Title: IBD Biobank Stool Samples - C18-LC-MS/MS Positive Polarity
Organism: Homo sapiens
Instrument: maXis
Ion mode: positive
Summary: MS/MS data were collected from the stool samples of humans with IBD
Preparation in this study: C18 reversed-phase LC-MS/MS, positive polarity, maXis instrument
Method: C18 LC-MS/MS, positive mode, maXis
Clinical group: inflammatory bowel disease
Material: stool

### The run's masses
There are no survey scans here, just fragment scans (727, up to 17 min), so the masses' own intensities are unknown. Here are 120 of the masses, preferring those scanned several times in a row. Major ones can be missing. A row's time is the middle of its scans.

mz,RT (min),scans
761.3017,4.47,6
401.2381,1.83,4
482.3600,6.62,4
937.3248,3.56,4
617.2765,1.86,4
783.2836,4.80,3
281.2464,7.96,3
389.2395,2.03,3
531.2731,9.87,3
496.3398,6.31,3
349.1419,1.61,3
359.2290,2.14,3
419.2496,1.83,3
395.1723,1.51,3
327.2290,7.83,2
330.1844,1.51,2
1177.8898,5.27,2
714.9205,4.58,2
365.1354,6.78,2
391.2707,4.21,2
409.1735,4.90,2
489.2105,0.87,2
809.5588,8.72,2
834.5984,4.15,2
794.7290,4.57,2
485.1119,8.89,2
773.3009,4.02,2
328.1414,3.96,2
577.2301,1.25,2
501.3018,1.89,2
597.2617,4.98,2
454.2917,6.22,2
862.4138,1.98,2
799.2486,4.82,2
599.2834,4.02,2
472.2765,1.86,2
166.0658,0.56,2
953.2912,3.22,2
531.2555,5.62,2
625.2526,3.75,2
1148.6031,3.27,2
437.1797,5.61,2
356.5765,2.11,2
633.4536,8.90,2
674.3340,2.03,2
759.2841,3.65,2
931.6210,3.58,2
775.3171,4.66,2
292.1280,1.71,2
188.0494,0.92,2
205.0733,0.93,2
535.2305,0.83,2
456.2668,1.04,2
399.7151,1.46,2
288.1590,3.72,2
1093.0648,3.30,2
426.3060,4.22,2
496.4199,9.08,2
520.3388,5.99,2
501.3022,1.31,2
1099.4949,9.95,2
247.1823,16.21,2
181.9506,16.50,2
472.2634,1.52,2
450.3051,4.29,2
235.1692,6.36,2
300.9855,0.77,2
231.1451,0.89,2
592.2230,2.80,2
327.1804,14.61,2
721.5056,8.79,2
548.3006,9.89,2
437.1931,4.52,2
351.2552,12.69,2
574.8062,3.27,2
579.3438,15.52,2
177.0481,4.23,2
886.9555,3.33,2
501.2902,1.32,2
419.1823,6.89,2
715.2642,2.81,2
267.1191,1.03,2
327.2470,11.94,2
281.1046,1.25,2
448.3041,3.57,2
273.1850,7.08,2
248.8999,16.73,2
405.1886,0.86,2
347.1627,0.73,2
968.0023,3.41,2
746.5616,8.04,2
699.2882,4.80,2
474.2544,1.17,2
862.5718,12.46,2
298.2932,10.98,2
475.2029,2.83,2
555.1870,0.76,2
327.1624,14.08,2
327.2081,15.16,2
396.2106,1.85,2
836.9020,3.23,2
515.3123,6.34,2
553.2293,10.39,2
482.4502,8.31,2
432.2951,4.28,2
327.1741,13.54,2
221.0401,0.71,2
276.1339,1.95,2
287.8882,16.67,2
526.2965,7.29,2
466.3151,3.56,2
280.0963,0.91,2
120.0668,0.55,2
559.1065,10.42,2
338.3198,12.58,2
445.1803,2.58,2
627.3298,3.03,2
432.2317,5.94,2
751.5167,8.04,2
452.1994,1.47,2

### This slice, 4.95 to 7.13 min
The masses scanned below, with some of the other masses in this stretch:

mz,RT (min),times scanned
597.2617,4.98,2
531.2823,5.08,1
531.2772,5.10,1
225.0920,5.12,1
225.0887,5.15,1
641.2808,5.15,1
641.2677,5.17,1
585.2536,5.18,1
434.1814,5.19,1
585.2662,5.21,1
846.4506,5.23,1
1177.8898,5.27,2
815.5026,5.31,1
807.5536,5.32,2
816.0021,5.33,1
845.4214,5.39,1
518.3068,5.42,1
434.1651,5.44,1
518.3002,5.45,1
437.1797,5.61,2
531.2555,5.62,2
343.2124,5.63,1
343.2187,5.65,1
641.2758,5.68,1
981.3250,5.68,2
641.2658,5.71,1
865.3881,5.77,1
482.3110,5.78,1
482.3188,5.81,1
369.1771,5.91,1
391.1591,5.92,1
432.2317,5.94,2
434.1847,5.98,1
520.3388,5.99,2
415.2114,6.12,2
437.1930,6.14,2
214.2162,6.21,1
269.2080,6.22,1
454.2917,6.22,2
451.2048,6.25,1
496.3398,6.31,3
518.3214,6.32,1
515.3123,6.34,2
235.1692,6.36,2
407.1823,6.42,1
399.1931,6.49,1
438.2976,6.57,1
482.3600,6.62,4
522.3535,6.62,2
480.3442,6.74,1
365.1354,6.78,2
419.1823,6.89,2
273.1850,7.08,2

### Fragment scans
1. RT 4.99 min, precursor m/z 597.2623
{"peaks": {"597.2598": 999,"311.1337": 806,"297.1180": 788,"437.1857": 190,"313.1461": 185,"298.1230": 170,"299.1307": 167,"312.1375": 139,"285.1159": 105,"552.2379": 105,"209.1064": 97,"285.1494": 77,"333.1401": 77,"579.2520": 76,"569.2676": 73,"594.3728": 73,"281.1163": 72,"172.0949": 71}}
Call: Mass differences fit CH3NO to 552.2379. Candidate ion formulas, none certain: C28H41N2O12+ 0.17.

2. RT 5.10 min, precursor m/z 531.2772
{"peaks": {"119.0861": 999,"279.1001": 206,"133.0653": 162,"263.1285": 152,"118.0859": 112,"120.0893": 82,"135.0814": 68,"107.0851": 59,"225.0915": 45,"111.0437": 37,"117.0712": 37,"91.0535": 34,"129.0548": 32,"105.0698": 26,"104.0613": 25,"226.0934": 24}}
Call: By mass alone: 119.0861 C9H11+, 118.0859 C5H12NO2+, 107.0851 C8H11+.

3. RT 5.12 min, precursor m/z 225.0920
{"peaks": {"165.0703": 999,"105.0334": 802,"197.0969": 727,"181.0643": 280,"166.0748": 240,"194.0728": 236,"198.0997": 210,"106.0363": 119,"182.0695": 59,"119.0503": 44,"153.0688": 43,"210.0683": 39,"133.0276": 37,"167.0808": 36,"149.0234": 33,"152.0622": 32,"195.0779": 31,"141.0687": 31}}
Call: Mass differences fit CO to 197.0969, C2H4O2 to 165.0703. The ion is C15H13O2+. This scan alone may not settle the call. Confidence 0.91.

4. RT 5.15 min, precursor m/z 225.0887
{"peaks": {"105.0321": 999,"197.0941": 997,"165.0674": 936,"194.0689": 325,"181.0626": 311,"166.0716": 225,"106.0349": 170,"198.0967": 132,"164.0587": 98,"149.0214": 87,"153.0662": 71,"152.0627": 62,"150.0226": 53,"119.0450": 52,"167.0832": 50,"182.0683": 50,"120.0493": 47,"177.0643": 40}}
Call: Mass differences fit CO to 197.0941, C2H4O2 to 165.0674. The ion is C15H13O2+. This scan alone may not settle the call. Much of the strong signal is not assigned to this ion.

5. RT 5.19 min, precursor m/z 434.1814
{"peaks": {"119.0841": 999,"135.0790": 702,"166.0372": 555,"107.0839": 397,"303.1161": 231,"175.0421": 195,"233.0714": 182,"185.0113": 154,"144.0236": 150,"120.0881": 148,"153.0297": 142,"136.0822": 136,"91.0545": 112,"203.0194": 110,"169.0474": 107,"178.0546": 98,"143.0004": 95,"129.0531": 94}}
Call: By mass alone: 91.0545 C7H7+.

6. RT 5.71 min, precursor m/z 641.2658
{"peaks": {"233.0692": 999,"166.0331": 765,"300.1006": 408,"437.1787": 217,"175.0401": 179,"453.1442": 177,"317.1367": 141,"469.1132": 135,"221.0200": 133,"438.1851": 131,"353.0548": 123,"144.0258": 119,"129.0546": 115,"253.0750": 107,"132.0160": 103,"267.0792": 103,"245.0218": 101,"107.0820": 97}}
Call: Mass differences fit C8H13NO5 to 438.1851.

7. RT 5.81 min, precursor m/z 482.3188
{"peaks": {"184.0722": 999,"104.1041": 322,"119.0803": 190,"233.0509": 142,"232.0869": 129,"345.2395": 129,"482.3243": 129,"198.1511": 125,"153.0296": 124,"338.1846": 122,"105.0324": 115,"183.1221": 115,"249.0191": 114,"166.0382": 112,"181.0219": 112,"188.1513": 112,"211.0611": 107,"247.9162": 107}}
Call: By mass alone: 119.0803 C4H11N2O2+.

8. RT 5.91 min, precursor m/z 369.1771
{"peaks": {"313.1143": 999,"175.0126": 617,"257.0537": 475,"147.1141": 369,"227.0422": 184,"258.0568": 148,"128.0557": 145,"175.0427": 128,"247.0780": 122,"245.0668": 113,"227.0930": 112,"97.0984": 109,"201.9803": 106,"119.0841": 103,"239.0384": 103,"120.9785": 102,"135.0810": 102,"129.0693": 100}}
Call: Mass differences fit C4H8 to 313.1143. By mass alone: 135.0810 C9H11O+, 129.0693 C10H9+.

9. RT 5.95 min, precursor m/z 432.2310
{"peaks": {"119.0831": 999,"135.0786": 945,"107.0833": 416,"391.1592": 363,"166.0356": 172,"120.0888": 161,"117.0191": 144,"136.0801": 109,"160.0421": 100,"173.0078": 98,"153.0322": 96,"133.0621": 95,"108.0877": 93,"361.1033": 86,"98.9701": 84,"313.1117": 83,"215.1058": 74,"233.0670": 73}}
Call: Unknown.

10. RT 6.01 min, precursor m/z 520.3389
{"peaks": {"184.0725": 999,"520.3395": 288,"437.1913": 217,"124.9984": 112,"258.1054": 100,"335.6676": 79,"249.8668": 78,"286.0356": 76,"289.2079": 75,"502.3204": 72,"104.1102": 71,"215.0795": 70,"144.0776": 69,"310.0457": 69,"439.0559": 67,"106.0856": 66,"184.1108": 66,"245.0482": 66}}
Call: Tentatively the lipid LPC 18:2 (C26H50NO7P, [M+H]+). Confidence 0.59.

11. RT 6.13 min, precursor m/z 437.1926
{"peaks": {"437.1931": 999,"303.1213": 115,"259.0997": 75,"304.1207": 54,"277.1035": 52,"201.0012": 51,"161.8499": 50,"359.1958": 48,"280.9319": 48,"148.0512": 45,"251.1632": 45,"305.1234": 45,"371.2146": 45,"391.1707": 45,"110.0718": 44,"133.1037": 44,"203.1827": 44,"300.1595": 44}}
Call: The ion is C24H30NaO6+. This ion alone may not settle the call.

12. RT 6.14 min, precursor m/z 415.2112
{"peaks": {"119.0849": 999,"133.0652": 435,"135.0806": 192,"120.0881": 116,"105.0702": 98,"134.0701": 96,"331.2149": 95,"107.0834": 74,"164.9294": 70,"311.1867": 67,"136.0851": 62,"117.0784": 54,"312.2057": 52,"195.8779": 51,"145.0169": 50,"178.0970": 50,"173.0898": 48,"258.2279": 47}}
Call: Ion C24H31O6+, likely [M+H]+ of C24H30O6; structure open. This scan alone may not settle the call. Confidence 0.72.
Candidates for C24H30O6 [M+H]+, with the chance of each: Dimethyldibenzylidene sorbitol, Cc1ccc(C2OC3COC(c4ccc(C)c(C)c4)OC3C(C(O)CO)O2)cc1C 0.14; CCc1ccc(C2OC3COC(c4ccc(CC)cc4)OC3C(C(O)CO)O2)cc1 0.07; none of these 0.79

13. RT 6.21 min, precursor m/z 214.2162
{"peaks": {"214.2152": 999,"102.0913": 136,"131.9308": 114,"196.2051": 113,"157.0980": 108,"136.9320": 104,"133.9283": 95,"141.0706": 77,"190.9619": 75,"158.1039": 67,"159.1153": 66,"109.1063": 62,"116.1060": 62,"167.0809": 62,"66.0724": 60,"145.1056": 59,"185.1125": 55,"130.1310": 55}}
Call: Mass differences fit H2O to 196.2051. Tentative composition C13H28NO+.

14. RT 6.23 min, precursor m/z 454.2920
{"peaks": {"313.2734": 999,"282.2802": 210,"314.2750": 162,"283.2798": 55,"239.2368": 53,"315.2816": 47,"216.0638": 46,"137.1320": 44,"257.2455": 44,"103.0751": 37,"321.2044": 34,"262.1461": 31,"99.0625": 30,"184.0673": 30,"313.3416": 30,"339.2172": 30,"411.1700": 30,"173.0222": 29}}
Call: Peaks explained: 313.2734 C19H37O3+, 282.2802 C18H36NO+, 239.2368 C16H31O+. LPE 16:0, C21H44NO7P, [M+H]+; lysophosphatidylethanolamine by its class-specific fragments.

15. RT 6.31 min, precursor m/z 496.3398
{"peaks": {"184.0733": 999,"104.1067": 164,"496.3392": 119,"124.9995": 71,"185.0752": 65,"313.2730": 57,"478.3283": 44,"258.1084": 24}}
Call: Fragments are those of a lysophosphatidylcholine. Mass fits LPC 16:0, C24H50NO7P, as [M+H]+.

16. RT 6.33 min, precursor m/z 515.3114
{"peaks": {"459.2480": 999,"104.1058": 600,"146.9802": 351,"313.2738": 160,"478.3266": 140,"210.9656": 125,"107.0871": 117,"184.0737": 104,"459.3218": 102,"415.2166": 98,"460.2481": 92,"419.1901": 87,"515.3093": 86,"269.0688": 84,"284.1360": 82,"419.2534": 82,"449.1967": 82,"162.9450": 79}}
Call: Mass differences fit C4H8 to 459.2480. By mass alone: 104.1058 C5H14NO+.

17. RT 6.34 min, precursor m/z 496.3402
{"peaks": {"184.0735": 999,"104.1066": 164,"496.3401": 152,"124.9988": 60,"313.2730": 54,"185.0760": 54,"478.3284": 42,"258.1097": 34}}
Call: Assigned ions: 313.2730 C19H37O3+, 184.0735 C5H15NO4P+, 124.9988 C2H6O4P+, 104.1066 C5H14NO+. LPC 16:0, C24H50NO7P, [M+H]+; lysophosphatidylcholine by its class-specific fragments. The spectrum gives chain length, not branching or attachment site.

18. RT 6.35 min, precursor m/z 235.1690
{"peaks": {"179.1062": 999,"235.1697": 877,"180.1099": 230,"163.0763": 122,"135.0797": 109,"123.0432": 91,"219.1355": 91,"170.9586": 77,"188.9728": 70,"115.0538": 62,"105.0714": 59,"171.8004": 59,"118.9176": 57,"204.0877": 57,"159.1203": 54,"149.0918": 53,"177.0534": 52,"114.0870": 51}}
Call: Mass differences fit C4H8 to 179.1062. Ion C15H23O2+, likely [M+H]+ of C15H22O2; structure open. Confidence 0.86.

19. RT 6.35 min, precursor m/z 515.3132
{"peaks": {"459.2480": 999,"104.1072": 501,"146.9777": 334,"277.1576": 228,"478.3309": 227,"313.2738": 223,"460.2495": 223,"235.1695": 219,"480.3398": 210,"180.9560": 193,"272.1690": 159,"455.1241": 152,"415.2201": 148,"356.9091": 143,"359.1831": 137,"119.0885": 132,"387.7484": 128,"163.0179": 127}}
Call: Mass differences fit C4H8 to 459.2480. By mass alone: 104.1072 C5H14NO+.

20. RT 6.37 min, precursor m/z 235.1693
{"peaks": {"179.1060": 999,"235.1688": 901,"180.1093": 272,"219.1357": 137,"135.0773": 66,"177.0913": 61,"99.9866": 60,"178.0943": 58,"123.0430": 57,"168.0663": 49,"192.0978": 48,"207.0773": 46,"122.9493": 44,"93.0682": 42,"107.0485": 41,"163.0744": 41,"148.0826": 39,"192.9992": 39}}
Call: Assigned ions: 219.1357 C14H19O2+, 179.1060 C11H15O2+, 177.0913 C11H13O2+, 123.0430 C7H7O2+. Ion C15H23O2+, likely [M+H]+ of C15H22O2; structure open. Confidence 0.92.

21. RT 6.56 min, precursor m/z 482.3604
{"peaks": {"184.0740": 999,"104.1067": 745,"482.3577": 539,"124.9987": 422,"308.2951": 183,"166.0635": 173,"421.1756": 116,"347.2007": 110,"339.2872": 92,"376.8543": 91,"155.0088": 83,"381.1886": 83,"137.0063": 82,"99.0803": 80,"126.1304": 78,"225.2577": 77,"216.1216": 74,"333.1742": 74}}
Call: The ion is C24H53NO6P+. This scan alone may not settle the call.

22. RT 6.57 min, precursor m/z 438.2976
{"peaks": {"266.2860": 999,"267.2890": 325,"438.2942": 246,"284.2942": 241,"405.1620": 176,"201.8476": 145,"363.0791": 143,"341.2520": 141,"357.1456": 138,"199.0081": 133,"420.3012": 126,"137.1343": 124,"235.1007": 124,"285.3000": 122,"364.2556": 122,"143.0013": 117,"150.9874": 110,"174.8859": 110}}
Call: The ion is C21H45NO6P+. This scan alone may not settle the call.

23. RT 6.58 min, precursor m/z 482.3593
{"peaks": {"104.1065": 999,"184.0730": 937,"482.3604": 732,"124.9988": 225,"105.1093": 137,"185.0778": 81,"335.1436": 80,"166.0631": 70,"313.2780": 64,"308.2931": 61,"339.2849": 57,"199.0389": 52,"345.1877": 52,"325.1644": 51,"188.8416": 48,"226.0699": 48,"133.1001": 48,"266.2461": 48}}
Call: Tentatively the lipid PC O-16:0 (C24H52NO6P, [M+H]+). This scan alone may not settle the call. Confidence 0.60.

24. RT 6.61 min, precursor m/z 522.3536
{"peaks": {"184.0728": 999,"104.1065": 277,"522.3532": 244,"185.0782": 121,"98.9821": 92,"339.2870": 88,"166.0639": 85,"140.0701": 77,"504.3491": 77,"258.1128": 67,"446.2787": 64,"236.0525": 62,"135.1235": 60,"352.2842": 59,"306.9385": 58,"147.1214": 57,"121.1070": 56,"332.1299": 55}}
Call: Assigned product ions: 352.2842 C21H38NO3+, 339.2870 C21H39O3+, 184.0728 C5H15NO4P+, 166.0639 C12H8N+, 140.0701 C7H10NO2+, 104.1065 C5H14NO+. Lipid: LPC 18:1 (C26H52NO7P, [M+H]+).

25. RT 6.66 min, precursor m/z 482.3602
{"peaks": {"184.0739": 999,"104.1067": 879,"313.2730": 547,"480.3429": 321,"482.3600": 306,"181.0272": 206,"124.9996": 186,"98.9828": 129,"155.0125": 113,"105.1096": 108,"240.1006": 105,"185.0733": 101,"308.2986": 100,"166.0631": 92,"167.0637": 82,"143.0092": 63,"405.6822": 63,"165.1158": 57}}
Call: Assigned product ions: 313.2730 C19H37O3+, 104.1067 C5H14NO+. Tentatively the lipid PC O-16:0 (C24H52NO6P, [M+H]+). Confidence 0.62.

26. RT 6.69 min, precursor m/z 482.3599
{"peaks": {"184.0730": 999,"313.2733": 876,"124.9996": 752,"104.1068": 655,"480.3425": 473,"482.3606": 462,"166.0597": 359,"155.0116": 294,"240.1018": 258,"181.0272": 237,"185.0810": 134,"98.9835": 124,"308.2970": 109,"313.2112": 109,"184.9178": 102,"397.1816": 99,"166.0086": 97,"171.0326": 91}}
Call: Tentatively the lipid PC O-16:0 (C24H52NO6P, [M+H]+). This scan alone may not settle the call. Confidence 0.61.

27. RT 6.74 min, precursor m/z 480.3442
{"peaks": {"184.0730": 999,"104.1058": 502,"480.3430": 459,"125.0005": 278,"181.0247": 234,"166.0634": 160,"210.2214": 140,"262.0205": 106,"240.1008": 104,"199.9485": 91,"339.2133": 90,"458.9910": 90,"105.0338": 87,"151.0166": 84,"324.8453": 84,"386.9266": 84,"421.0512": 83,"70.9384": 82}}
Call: Ion C24H51NO6P+, likely [M+H]+ of C24H50NO6P; structure open. Confidence 0.97. Class: Glycerophospholipids.

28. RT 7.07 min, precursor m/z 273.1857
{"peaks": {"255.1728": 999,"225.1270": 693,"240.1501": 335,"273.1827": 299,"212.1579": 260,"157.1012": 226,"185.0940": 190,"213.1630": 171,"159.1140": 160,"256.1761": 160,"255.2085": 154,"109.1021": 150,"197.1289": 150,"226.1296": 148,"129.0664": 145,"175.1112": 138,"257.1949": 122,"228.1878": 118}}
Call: Mass differences fit C2H4O2 to 213.1630. Peaks explained: 255.1728 C18H23O+, 225.1270 C16H17O+, 213.1630 C16H21+, 175.1112 C12H15O+, 157.1012 C12H13+. [M+H]+ of C18H24O2; probably Galaxolidone, CC1COC(=O)c2cc3c(cc21)C(C)(C)C(C)C3(C)C or a near isomer. Confidence 0.76.
Candidates for C18H24O2 [M+H]+, with the chance of each: Galaxolidone, CC1COC(=O)c2cc3c(cc21)C(C)(C)C(C)C3(C)C 0.47; none of these 0.53

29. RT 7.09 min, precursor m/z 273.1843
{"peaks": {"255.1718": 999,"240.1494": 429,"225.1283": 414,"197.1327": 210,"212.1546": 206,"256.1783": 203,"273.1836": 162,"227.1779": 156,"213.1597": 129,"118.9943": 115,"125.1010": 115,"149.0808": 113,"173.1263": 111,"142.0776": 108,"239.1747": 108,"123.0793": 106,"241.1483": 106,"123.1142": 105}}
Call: Mass differences fit CH2O2 to 227.1779. Assigned product ions: 255.1718 C18H23O+, 227.1779 C17H23+, 225.1283 C16H17O+, 197.1327 C15H17+, 123.0793 C8H11O+. [M+H]+ of C18H24O2; best candidate, uncertain: Galaxolidone, CC1COC(=O)c2cc3c(cc21)C(C)(C)C(C)C3(C)C. Confidence 0.53.
Candidates for C18H24O2 [M+H]+, with the chance of each: Galaxolidone, CC1COC(=O)c2cc3c(cc21)C(C)(C)C(C)C3(C)C 0.53; none of these 0.47

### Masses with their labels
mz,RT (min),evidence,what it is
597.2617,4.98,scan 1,unknown
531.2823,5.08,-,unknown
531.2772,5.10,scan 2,unknown
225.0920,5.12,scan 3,probably C15H13O2+
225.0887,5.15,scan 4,probably C15H13O2+ (the spectrum may be mixed)
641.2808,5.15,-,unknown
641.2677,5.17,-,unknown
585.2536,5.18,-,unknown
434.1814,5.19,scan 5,unknown
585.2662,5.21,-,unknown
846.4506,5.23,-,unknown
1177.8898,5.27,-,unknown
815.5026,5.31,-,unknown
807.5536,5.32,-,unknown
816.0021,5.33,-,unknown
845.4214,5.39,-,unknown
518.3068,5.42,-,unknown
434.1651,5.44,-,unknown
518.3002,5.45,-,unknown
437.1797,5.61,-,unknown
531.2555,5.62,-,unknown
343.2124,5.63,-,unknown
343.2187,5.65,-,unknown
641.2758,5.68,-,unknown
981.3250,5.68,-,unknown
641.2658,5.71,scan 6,unknown
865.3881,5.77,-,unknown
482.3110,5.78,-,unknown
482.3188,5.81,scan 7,unknown
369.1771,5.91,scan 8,unknown
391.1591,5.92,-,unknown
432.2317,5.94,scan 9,unknown
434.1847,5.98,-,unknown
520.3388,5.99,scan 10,"tentatively LPC 18:2, C26H50NO7P [M+H]+"
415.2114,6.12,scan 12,probably C24H30O6 [M+H]+
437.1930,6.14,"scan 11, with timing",probably [M+Na]+ of the molecule that gives 415.2114 (C24H30O6)
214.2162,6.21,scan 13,tentatively C13H28NO+
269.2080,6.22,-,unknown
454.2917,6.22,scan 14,"LPE 16:0, C21H44NO7P [M+H]+"
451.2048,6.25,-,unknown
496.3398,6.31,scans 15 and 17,"LPC 16:0, C24H50NO7P [M+H]+"
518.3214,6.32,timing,probably [M+Na]+ of the molecule that gives 496.3398 (LPC 16:0)
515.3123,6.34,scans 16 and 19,unknown
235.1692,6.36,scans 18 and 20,probably C15H22O2 [M+H]+
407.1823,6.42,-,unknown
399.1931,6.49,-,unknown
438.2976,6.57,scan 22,probably C21H45NO6P+
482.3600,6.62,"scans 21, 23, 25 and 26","tentatively PC O-16:0, C24H52NO6P [M+H]+"
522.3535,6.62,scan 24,"LPC 18:1, C26H52NO7P [M+H]+"
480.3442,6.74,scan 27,probably C24H50NO6P [M+H]+
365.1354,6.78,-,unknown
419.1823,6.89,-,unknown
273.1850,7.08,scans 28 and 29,"likely Galaxolidone or an isomer, C18H24O2 [M+H]+, usually a lab contaminant"

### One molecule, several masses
- At 6.12 min, 2 masses probably come from one molecule, C24H30O6: 415.2114 [M+H]+ and 437.1930 [M+Na]+.
- At 6.31 min, 2 masses probably come from one molecule, LPC 16:0 (C24H50NO7P): 496.3398 [M+H]+ and 518.3214 [M+Na]+.